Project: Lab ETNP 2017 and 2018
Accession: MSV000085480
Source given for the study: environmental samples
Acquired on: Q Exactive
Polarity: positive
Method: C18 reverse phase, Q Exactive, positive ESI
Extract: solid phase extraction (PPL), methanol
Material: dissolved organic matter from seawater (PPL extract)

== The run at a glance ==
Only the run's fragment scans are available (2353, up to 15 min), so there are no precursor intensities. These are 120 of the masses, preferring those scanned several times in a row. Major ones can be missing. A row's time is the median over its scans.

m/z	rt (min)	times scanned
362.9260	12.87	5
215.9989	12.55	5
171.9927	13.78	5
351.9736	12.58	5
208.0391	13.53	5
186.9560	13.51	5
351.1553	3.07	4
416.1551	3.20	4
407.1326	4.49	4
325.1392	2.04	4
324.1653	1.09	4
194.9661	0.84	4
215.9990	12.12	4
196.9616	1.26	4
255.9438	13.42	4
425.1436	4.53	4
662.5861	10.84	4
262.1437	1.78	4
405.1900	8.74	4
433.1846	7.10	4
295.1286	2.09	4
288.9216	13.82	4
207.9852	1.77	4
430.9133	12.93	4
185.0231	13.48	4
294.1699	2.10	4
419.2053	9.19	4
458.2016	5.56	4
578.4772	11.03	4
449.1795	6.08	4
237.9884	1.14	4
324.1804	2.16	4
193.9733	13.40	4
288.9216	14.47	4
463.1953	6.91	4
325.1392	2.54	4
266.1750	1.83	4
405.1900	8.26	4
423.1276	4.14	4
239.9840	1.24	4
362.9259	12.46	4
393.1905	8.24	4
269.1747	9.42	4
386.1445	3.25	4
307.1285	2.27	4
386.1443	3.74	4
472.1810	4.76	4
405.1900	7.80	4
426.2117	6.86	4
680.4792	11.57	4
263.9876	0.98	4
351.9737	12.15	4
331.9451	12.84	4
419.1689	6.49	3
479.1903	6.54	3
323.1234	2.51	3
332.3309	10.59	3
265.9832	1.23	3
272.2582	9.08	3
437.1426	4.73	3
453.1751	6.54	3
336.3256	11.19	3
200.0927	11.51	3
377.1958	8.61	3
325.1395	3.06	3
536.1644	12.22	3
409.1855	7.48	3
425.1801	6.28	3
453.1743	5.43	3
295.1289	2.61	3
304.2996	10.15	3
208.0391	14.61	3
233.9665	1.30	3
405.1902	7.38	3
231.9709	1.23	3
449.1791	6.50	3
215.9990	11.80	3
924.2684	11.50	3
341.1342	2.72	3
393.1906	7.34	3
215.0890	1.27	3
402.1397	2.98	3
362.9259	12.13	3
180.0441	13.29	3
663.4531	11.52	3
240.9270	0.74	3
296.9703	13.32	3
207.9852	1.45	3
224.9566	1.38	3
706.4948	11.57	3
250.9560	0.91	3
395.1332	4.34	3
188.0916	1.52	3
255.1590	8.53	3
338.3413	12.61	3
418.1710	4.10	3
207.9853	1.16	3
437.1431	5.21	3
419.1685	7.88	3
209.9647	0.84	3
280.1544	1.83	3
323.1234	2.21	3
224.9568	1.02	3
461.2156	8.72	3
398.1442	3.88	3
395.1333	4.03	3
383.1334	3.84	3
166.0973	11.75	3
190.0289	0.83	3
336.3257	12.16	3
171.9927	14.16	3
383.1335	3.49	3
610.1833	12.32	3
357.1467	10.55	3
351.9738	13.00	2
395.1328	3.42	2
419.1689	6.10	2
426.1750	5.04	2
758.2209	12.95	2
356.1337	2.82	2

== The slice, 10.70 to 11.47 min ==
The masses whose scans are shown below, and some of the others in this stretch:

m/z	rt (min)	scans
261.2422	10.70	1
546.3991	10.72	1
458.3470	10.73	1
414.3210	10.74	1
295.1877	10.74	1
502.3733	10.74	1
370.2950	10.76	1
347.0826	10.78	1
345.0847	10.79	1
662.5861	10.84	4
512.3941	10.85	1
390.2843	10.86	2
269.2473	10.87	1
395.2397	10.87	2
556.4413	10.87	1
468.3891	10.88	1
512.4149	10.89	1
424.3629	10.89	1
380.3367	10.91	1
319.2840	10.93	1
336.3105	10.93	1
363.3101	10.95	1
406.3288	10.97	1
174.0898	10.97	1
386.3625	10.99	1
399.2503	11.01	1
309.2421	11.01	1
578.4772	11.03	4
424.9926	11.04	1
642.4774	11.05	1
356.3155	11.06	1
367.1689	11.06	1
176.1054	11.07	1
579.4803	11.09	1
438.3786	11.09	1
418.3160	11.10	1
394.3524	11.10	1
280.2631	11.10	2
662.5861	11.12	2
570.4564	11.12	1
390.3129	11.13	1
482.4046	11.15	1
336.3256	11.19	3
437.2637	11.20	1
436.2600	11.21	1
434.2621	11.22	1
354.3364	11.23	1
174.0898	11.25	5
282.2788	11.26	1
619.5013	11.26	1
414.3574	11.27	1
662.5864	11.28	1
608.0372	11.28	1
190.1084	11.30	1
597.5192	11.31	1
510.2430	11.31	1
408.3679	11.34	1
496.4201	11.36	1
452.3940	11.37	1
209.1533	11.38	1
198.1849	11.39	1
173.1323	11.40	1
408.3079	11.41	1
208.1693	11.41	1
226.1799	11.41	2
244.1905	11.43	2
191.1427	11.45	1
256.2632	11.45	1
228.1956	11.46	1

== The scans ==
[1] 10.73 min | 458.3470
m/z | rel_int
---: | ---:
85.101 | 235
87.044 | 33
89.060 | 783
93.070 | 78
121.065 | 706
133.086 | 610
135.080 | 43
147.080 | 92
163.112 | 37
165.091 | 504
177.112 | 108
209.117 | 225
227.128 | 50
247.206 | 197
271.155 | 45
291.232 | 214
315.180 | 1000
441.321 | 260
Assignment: Likely formula C25H44O6 ([M+NH4]+, ion C25H48NO6+). Likely class: Benzene and substituted derivatives.
Fragment ions: 441.321 C25H45O6+ (NH3 lost); 315.180 C16H27O6+ (C9H21N lost); 247.206 C17H27O+; 227.128 C12H19O4+; 209.117 C12H17O3+; 165.091 C10H13O2+; 147.080 C10H11O+; 135.080 C9H11O+; 121.065 C8H9O+; 93.070 C7H9+; 85.101 C6H13+
Candidates for C25H44O6 [M+NH4]+, with the chance of each: CCCCCCC(C)(C)c1ccc(OCCOCCOCCOCCOCCO)cc1: 0.28; CCCCCCCCCc1ccc(OCCOCCOCCOCCOCCO)cc1: 0.14; not listed: 0.58

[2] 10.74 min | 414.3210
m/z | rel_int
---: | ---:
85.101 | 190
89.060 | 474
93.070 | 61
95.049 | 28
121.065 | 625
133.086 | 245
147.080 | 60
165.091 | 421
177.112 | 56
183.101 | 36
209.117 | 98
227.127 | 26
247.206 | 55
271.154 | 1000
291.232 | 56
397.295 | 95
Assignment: Likely formula C23H40O5 ([M+NH4]+, ion C23H44NO5+).
Fragment ions: 397.295 C23H41O5+ (NH3 lost); 271.154 C14H23O5+ (C9H21N lost); 209.117 C12H17O3+; 165.091 C10H13O2+; 147.080 C10H11O+; 121.065 C8H9O+; 93.070 C7H9+; 85.101 C6H13+

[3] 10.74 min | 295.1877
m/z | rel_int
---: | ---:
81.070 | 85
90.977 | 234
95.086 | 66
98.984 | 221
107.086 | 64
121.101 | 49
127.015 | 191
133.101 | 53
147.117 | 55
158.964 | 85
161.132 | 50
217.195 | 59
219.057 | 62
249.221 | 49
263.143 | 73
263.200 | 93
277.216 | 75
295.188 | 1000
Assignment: Tentative composition C15H28NaO4+. This ion alone may not settle the call.
Fragment ions: 295.188 C15H28NaO4+ (precursor); 161.132 C12H17+; 147.117 C11H15+; 133.101 C10H13+; 121.101 C9H13+; 107.086 C8H11+; 95.086 C7H11+; 81.070 C6H9+

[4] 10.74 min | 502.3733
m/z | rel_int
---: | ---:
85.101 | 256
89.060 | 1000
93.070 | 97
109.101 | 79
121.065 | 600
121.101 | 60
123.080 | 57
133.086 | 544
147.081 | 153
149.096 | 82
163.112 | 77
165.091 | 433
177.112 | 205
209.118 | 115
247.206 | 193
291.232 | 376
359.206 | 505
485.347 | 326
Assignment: Likely formula C27H48O7 ([M+NH4]+, ion C27H52NO7+). Likely class: Benzene and substituted derivatives.
Fragment ions: 485.347 C27H49O7+ (NH3 lost); 359.206 C18H31O7+ (C9H21N lost); 247.206 C17H27O+; 209.118 C12H17O3+; 165.091 C10H13O2+; 163.112 C11H15O+; 149.096 C10H13O+; 147.081 C10H11O+; 123.080 C8H11O+; 121.101 C9H13+; 121.065 C8H9O+; 109.101 C8H13+; 93.070 C7H9+; 85.101 C6H13+
Candidates for C27H48O7 [M+NH4]+, with the chance of each: CCCCCCC(C)(C)c1ccc(OCCOCCOCCOCCOCCOCCO)cc1: 0.21; CCCCCCCCCc1ccc(OCCOCCOCCOCCOCCOCCO)cc1: 0.14; not listed: 0.65

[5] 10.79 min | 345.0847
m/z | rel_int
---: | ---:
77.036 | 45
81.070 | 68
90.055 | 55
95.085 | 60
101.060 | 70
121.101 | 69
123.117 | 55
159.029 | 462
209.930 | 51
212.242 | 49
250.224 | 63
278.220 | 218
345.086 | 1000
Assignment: By mass alone: 159.029 C6H7O5+, 123.117 C9H15+, 121.101 C9H13+, 101.060 C5H9O2+, 95.085 C7H11+, 90.055 C3H8NO2+, 81.070 C6H9+. No confident formula. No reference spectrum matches.

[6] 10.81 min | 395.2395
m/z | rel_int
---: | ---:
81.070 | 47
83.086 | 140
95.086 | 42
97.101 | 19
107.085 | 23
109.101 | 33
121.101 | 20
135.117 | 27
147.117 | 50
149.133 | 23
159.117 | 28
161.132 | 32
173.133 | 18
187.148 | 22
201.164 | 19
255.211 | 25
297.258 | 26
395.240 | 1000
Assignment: Likely formula C20H36O6 ([M+Na]+, ion C20H36NaO6+). A better scan would help confirm this.
Fragment ions: 395.240 C20H36NaO6+ (precursor); 255.211 C19H27+; 201.164 C15H21+; 187.148 C14H19+; 173.133 C13H17+; 161.132 C12H17+; 159.117 C12H15+; 149.133 C11H17+; 147.117 C11H15+; 135.117 C10H15+; 121.101 C9H13+; 109.101 C8H13+; 107.085 C8H11+; 97.101 C7H13+; 95.086 C7H11+; 83.086 C6H11+; 81.070 C6H9+

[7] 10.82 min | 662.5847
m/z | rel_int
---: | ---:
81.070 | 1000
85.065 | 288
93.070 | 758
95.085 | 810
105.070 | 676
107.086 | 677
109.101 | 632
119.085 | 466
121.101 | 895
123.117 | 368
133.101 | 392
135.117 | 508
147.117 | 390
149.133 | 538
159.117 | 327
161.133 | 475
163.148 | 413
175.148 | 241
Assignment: Tentative composition C45H76NO2+.
Fragment ions: 175.148 C13H19+; 163.148 C12H19+; 161.133 C12H17+; 159.117 C12H15+; 149.133 C11H17+; 147.117 C11H15+; 135.117 C10H15+; 133.101 C10H13+; 123.117 C9H15+; 121.101 C9H13+; 119.085 C9H11+; 109.101 C8H13+; 107.086 C8H11+; 105.070 C8H9+; 95.085 C7H11+; 93.070 C7H9+; 85.065 C5H9O+; 81.070 C6H9+

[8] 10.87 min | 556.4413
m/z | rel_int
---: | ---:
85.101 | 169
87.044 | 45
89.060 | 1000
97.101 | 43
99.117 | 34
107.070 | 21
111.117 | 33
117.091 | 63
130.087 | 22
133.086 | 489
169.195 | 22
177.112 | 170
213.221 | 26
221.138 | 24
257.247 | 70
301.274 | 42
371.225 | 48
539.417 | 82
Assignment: [M+NH4]+ of C28H58O9; a weak lead is Octaethylene glycol monododecyl ether, CCCCCCCCCCCCOCCOCCOCCOCCOCCOCCOCCOCCO or something close to it. Likely class: Organooxygen compounds.
Fragment ions: 539.417 C28H59O9+ (NH3 lost); 301.274 C18H37O3+; 257.247 C16H33O2+; 177.112 C8H17O4+; 133.086 C6H13O3+; 117.091 C6H13O2+; 97.101 C7H13+; 89.060 C4H9O2+; 87.044 C4H7O2+; 85.101 C6H13+

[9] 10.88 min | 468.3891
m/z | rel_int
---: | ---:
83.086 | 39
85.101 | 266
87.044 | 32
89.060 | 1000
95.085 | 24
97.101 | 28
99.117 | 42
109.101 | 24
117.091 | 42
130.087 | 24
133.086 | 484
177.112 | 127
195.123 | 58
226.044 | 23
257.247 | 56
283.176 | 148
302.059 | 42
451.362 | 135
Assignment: Likely formula C24H50O7 ([M+NH4]+, ion C24H54NO7+). Likely class: Organooxygen compounds.
Fragment ions: 451.362 C24H51O7+ (NH3 lost); 283.176 C12H27O7+ (C12H27N lost); 257.247 C16H33O2+; 195.123 C8H19O5+; 117.091 C6H13O2+; 99.117 C7H15+; 85.101 C6H13+
Candidates for C24H50O7 [M+NH4]+, with the chance of each: Hexaethylene glycol monododecyl ether, CCCCCCCCCCCCOCCOCCOCCOCCOCCOCCO: 0.38; CCCCCCCCCCC(C)OCCOCCOCCOCCOCCOCCO (in silico): 0.05; not listed: 0.57

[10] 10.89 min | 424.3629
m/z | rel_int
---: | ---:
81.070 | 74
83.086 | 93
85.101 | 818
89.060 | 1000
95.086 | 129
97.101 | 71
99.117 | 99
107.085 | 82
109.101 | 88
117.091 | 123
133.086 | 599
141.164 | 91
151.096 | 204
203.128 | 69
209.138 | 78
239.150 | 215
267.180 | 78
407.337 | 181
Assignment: Likely Laureth-5, CCCCCCCCCCCCOCCOCCOCCOCCOCCO or a close isomer (C22H46O6, [M+NH4]+). Likely class: Organooxygen compounds.
Fragment ions: 407.337 C22H47O6+ (NH3 lost); 267.180 C12H27O6+ (C10H23N lost); 239.150 C10H23O6+ (C12H27N lost); 209.138 C9H21O5+; 203.128 C10H19O4+; 151.096 C6H15O4+; 141.164 C10H21+; 117.091 C6H13O2+; 109.101 C8H13+; 107.085 C8H11+; 99.117 C7H15+; 97.101 C7H13+; 95.086 C7H11+; 85.101 C6H13+; 83.086 C6H11+; 81.070 C6H9+

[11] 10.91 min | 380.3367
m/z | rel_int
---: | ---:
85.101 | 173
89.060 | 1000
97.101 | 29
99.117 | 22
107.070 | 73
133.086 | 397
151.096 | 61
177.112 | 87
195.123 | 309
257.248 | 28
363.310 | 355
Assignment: Likely 3,6,9,12-Tetraoxatetracosan-1-ol, CCCCCCCCCCCCOCCOCCOCCOCCO or a close isomer (C20H42O5, [M+NH4]+). Likely class: Organooxygen compounds.
Fragment ions: 363.310 C20H43O5+ (NH3 lost); 195.123 C8H19O5+ (C12H27N lost); 151.096 C6H15O4+; 107.070 C4H11O3+; 85.101 C6H13+

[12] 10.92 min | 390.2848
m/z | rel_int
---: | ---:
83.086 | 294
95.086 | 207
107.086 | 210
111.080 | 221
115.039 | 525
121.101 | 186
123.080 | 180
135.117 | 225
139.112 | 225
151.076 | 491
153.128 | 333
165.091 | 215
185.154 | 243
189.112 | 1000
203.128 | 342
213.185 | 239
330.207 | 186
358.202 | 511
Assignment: Elutes with scan 6, and the two masses fit one molecule, C20H36O6, as [M+Na]+ there and [M+NH4]+ here. So this ion is probably C20H40NO6+.
Fragment ions: 213.185 C13H25O2+ (C7H15NO4 lost); 203.128 C10H19O4+ (C10H21NO2 lost); 189.112 C9H17O4+; 185.154 C11H21O2+; 165.091 C10H13O2+; 153.128 C10H17O+; 151.076 C9H11O2+; 139.112 C9H15O+; 135.117 C10H15+; 123.080 C8H11O+; 121.101 C9H13+; 115.039 C5H7O3+; 111.080 C7H11O+; 107.086 C8H11+; 95.086 C7H11+; 83.086 C6H11+

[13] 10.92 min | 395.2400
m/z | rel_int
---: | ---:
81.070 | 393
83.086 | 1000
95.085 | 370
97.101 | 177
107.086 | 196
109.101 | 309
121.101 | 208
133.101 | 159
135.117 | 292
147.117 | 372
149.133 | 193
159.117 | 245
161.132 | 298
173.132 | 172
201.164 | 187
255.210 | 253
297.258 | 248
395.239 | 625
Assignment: Likely formula C20H36O6 ([M+Na]+, ion C20H36NaO6+). A better scan would help confirm this.
Fragment ions: 395.239 C20H36NaO6+ (precursor); 255.210 C19H27+; 201.164 C15H21+; 173.132 C13H17+; 161.132 C12H17+; 159.117 C12H15+; 149.133 C11H17+; 147.117 C11H15+; 135.117 C10H15+; 133.101 C10H13+; 121.101 C9H13+; 109.101 C8H13+; 107.086 C8H11+; 97.101 C7H13+; 95.085 C7H11+; 83.086 C6H11+; 81.070 C6H9+

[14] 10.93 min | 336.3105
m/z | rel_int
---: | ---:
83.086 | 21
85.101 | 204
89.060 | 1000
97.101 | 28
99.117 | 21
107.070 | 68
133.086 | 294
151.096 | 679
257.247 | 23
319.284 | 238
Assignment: Likely Triethylene Glycol Monododecyl Ether, CCCCCCCCCCCCOCCOCCOCCO or a close isomer (C18H38O4, [M+NH4]+). Likely class: Organooxygen compounds.
Fragment ions: 319.284 C18H39O4+ (NH3 lost); 151.096 C6H15O4+ (C12H27N lost); 107.070 C4H11O3+; 85.101 C6H13+

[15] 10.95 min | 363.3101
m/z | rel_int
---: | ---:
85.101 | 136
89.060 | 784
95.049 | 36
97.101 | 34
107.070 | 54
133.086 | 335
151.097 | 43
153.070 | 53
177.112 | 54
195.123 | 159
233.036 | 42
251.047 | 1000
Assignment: Comes out with scan 11, and the two masses fit one molecule, C20H42O5, as [M+NH4]+ there and [M+H]+ here. That would make the ion C20H43O5+.
Fragment ions: 195.123 C8H19O5+ (C12H24 lost); 151.097 C6H15O4+; 107.070 C4H11O3+; 85.101 C6H13+

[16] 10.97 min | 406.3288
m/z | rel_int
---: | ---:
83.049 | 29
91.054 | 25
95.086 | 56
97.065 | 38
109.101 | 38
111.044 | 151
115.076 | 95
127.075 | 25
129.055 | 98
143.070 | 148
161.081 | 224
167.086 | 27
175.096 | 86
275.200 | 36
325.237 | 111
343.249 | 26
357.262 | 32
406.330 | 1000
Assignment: By mass alone: 161.081 C7H13O4+, 143.070 C7H11O3+, 129.055 C6H9O3+, 127.075 C7H11O2+, 115.076 C6H11O2+, 111.044 C6H7O2+, 109.101 C8H13+, 97.065 C6H9O+, 95.086 C7H11+, 91.054 C7H7+, 83.049 C5H7O+. No confident formula. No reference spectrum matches.

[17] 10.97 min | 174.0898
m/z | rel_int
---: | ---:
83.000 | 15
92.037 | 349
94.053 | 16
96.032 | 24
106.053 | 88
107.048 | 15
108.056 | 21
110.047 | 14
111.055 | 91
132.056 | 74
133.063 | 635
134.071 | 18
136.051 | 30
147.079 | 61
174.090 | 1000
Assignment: By mass alone: 132.056 C7H6N3+. No confident formula. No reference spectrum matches.

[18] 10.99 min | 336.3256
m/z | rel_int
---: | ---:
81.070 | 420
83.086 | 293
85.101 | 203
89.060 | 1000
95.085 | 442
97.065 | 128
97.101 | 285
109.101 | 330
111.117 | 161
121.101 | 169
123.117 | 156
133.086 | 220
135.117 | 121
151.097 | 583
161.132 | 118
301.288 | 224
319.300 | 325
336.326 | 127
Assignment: Tentative composition C22H42NO+.
Fragment ions: 336.326 C22H42NO+ (precursor); 319.300 C22H39O+ (NH3 lost); 301.288 C22H37+ (H2O + NH3 lost); 161.132 C12H17+; 135.117 C10H15+; 123.117 C9H15+; 121.101 C9H13+; 111.117 C8H15+; 109.101 C8H13+; 97.101 C7H13+; 97.065 C6H9O+; 95.085 C7H11+; 85.101 C6H13+; 83.086 C6H11+; 81.070 C6H9+

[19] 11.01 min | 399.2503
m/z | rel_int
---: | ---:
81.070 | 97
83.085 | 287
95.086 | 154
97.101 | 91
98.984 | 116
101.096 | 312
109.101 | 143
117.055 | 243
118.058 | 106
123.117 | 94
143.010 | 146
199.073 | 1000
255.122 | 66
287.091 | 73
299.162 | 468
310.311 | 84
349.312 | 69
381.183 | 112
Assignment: [M+H]+ of C18H39O7P, probably Tri(butoxyethyl)phosphate, CCCCOCCOP(=O)(OCCOCCCC)OCCOCCCC. Likely class: Organic phosphoric acids and derivatives.
Fragment ions: 299.162 C12H28O6P+ (*OP(=O)(OCCOCCCC)OCCOCCCC); 199.073 C6H16O5P+; 143.010 C2H8O5P+; 123.117 C9H15+; 117.055 C5H9O3+; 109.101 C8H13+; 101.096 C6H13O+ (*CCOCCCC); 98.984 H4O4P+; 97.101 C7H13+; 95.086 C7H11+; 83.085 C6H11+; 81.070 C6H9+
Candidates for C18H39O7P [M+H]+, with the chance of each: Tri(butoxyethyl)phosphate, CCCCOCCOP(=O)(OCCOCCCC)OCCOCCCC: 0.89; not listed: 0.11

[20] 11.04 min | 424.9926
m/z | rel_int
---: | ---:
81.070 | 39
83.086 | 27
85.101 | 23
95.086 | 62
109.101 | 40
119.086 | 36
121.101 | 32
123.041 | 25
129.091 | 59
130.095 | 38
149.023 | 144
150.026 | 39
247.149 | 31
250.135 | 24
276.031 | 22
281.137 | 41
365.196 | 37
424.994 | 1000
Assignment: By mass alone: 129.091 C7H13O2+, 121.101 C9H13+, 119.086 C9H11+, 109.101 C8H13+, 95.086 C7H11+, 85.101 C6H13+, 83.086 C6H11+, 81.070 C6H9+. No confident formula. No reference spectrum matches.

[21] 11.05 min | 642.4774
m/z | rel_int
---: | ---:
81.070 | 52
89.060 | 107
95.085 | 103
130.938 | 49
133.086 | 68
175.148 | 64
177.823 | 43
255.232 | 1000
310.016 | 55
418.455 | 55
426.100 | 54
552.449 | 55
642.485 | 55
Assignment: [M+NH4]+ of C32H64O11; a weak lead is CCCCCCCCCCCCCC(=O)OCCOCCOCCOCCOCCOCCOCCOCCOCCO or something close to it. Likely class: Fatty Acyls.
Fragment ions: 642.485 C32H68NO11+ (precursor); 255.232 C16H31O2+; 175.148 C13H19+; 133.086 C6H13O3+; 95.085 C7H11+; 89.060 C4H9O2+; 81.070 C6H9+

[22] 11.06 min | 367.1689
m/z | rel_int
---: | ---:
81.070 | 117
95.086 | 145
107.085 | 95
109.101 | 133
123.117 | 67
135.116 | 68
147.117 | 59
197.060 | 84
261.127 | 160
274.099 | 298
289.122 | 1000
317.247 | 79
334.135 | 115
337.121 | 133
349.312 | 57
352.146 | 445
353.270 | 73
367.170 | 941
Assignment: Likely formula C26H22O2 ([M+H]+, ion C26H23O2+).
Fragment ions: 367.170 C26H23O2+ (precursor); 352.146 C25H20O2+•; 334.135 C25H18O+•; 289.122 C20H17O2+ (C6H6 lost); 274.099 C19H14O2+•; 261.127 C19H17O+ (C7H6O lost); 197.060 C13H9O2+ (C13H14 lost); 147.117 C11H15+; 135.116 C10H15+; 109.101 C8H13+; 107.085 C8H11+; 95.086 C7H11+; 81.070 C6H9+

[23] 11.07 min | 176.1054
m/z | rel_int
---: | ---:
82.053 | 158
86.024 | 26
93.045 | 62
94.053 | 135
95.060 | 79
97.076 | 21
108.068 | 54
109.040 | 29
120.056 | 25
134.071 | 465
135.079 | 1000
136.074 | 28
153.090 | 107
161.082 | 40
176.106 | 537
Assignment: By mass alone: 134.071 C7H8N3+. No confident formula. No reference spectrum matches.

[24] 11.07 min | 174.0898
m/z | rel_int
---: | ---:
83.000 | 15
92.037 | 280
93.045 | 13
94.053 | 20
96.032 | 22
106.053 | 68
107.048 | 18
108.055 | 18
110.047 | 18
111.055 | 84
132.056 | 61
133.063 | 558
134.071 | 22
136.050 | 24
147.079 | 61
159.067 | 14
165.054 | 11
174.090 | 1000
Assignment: Neutral losses: HCN to 147.079. By mass alone: 132.056 C7H6N3+. No confident formula. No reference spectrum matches.

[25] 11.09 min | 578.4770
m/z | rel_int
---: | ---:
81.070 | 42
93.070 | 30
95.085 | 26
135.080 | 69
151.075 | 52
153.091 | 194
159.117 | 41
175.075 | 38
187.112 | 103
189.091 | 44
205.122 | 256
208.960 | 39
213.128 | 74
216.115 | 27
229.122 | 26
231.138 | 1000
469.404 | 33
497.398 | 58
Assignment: C35H64NO5+ fits the precursor's mass; [M+NH4]+ of C35H60O5. Structure not assigned.
Fragment ions: 497.398 C33H53O3+; 231.138 C15H19O2+; 213.128 C15H17O+; 205.122 C13H17O2+; 189.091 C12H13O2+; 187.112 C13H15O+; 159.117 C12H15+; 153.091 C9H13O2+; 151.075 C9H11O2+; 135.080 C9H11O+; 81.070 C6H9+

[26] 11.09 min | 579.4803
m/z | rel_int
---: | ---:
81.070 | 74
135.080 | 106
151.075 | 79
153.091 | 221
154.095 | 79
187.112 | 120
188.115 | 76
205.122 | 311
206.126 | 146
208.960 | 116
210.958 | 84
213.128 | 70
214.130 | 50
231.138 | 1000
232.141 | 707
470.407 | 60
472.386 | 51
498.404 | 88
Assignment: By mass alone: 153.091 C9H13O2+, 151.075 C9H11O2+, 135.080 C9H11O+, 81.070 C6H9+. No confident formula. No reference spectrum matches.

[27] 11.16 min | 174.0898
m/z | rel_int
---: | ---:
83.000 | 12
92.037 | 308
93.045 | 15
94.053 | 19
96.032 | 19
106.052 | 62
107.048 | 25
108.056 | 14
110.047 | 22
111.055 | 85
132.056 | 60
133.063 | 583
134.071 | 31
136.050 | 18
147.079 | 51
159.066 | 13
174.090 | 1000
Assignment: By mass alone: 134.071 C7H8N3+, 132.056 C7H6N3+. No confident formula. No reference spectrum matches.

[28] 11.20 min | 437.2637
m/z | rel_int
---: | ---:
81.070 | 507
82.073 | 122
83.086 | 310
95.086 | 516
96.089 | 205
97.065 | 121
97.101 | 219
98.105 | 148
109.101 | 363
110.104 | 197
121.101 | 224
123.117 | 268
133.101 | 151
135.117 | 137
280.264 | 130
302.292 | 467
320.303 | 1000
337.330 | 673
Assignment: By mass alone: 135.117 C10H15+, 133.101 C10H13+, 123.117 C9H15+, 121.101 C9H13+, 109.101 C8H13+, 97.101 C7H13+, 97.065 C6H9O+, 95.086 C7H11+, 83.086 C6H11+, 81.070 C6H9+. No confident formula. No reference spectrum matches.

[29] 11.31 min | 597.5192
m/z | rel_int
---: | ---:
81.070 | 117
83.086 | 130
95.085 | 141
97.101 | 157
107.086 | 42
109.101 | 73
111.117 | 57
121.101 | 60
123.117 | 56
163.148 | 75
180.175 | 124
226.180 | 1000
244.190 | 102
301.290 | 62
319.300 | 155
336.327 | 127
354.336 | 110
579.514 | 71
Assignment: Tentative composition C35H69N2O5+.
Fragment ions: 354.336 C22H44NO2+; 336.327 C22H42NO+; 319.300 C22H39O+; 301.290 C22H37+; 244.190 C13H26NO3+; 226.180 C13H24NO2+; 180.175 C12H22N+; 163.148 C12H19+; 123.117 C9H15+; 121.101 C9H13+; 111.117 C8H15+; 109.101 C8H13+; 107.086 C8H11+; 97.101 C7H13+; 95.085 C7H11+; 83.086 C6H11+; 81.070 C6H9+

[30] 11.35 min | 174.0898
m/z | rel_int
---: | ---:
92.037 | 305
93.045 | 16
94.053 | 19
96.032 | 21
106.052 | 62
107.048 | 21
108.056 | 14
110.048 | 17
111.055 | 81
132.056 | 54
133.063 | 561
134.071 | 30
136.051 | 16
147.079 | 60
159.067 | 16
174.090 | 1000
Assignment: Neutral losses: HCN to 147.079. By mass alone: 134.071 C7H8N3+, 132.056 C7H6N3+. No confident formula. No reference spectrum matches.

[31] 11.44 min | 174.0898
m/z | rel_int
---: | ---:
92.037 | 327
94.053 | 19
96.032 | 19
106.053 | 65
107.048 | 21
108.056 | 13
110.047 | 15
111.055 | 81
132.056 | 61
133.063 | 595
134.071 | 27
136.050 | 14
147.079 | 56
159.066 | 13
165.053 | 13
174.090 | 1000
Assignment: By mass alone: 132.056 C7H6N3+. No confident formula. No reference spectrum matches.

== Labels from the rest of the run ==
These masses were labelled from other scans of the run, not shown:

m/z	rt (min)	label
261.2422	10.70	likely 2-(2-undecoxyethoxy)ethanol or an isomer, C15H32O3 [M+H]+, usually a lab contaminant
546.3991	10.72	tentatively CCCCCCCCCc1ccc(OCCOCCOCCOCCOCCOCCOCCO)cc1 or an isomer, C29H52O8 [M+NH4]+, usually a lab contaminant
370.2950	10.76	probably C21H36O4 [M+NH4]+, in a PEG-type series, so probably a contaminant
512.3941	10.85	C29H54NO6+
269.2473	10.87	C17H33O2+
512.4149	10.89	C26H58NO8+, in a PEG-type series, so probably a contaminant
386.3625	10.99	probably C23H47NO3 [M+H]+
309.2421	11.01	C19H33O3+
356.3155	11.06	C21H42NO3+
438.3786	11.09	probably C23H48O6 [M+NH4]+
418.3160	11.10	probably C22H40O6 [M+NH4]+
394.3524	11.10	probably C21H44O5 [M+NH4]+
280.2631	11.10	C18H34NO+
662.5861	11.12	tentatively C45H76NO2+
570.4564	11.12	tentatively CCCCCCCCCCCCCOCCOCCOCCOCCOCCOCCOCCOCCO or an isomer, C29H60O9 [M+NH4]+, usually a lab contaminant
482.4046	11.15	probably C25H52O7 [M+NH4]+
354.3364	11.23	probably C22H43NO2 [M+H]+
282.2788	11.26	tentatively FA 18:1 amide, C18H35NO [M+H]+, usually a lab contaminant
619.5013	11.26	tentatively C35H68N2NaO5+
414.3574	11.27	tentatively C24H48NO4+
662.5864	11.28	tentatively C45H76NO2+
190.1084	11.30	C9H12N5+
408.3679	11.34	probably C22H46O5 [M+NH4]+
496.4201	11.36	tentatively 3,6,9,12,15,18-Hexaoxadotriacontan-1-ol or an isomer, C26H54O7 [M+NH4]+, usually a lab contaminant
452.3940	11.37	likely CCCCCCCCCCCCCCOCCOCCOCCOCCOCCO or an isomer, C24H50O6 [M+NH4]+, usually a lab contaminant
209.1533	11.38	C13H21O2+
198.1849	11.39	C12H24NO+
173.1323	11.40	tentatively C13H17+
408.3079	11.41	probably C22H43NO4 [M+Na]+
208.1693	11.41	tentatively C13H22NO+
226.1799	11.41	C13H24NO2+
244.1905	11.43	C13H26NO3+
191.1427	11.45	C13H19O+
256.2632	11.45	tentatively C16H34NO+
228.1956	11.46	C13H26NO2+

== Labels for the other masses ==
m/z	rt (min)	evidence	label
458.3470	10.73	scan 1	probably C25H44O6 [M+NH4]+, in a PEG-type series, so probably a contaminant
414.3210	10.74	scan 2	probably C23H40O5 [M+NH4]+, in a PEG-type series, so probably a contaminant
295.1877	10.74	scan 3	tentatively C15H28NaO4+
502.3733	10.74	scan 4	probably C27H48O7 [M+NH4]+, in a PEG-type series, so probably a contaminant
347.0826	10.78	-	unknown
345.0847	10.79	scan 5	unknown
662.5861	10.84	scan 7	tentatively C45H76NO2+
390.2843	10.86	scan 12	probably C20H36O6 [M+NH4]+
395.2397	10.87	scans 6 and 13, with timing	probably [M+Na]+ of the molecule that gives 390.2843 (C20H36O6)
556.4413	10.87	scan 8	tentatively Octaethylene glycol monododecyl ether or an isomer, C28H58O9 [M+NH4]+, usually a lab contaminant
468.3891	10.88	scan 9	probably C24H50O7 [M+NH4]+, in a PEG-type series, so probably a contaminant
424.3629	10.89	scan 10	likely Laureth-5 or an isomer, C22H46O6 [M+NH4]+, usually a lab contaminant
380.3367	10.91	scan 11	likely 3,6,9,12-Tetraoxatetracosan-1-ol or an isomer, C20H42O5 [M+NH4]+, usually a lab contaminant
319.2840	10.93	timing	probably [M+H]+ of the molecule that gives 336.3105 (likely Triethylene Glycol Monododecyl Ether or an isomer), usually a lab contaminant
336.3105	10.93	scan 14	likely Triethylene Glycol Monododecyl Ether or an isomer, C18H38O4 [M+NH4]+, usually a lab contaminant
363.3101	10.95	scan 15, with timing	probably [M+H]+ of the molecule that gives 380.3367 (likely 3,6,9,12-Tetraoxatetracosan-1-ol or an isomer), usually a lab contaminant
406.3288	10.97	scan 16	unknown
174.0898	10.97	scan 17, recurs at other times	unknown (perhaps background, or a peak's tail)
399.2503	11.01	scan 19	likely Tri(butoxyethyl)phosphate, C18H39O7P [M+H]+, usually a lab contaminant
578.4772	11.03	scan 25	probably C35H60O5 [M+NH4]+
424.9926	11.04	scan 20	unknown
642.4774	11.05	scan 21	tentatively CCCCCCCCCCCCCC(=O)OCCOCCOCCOCCOCCOCCOCCOCCOCCO or an isomer, C32H64O11 [M+NH4]+, usually a lab contaminant
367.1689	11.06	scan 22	probably C26H22O2 [M+H]+
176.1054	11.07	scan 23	unknown
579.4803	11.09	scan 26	unknown
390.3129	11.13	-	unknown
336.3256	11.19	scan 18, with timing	probably [M+H-H2O]+ of the molecule that gives 354.3364 (C22H43NO2)
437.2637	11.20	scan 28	unknown
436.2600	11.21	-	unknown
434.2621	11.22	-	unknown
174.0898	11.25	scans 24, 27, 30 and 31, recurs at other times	unknown (perhaps background, or a peak's tail)
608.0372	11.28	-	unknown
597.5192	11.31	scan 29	tentatively C35H69N2O5+
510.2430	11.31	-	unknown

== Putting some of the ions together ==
- At 10.86 min, 2 masses probably come from one molecule, C20H36O6: 390.2843 [M+NH4]+ and 395.2397 [M+Na]+.
- At 10.91 min, 2 masses probably come from one molecule, likely 3,6,9,12-Tetraoxatetracosan-1-ol or an isomer (C20H42O5), usually a lab contaminant: 380.3367 [M+NH4]+ and 363.3101 [M+H]+.
- At 10.93 min, 2 masses probably come from one molecule, likely Triethylene Glycol Monododecyl Ether or an isomer (C18H38O4), usually a lab contaminant: 336.3105 [M+NH4]+ and 319.2840 [M+H]+.
- At 11.23 min, 2 masses probably come from one molecule, C22H43NO2: 354.3364 [M+H]+ and 336.3256 [M+H-H2O]+.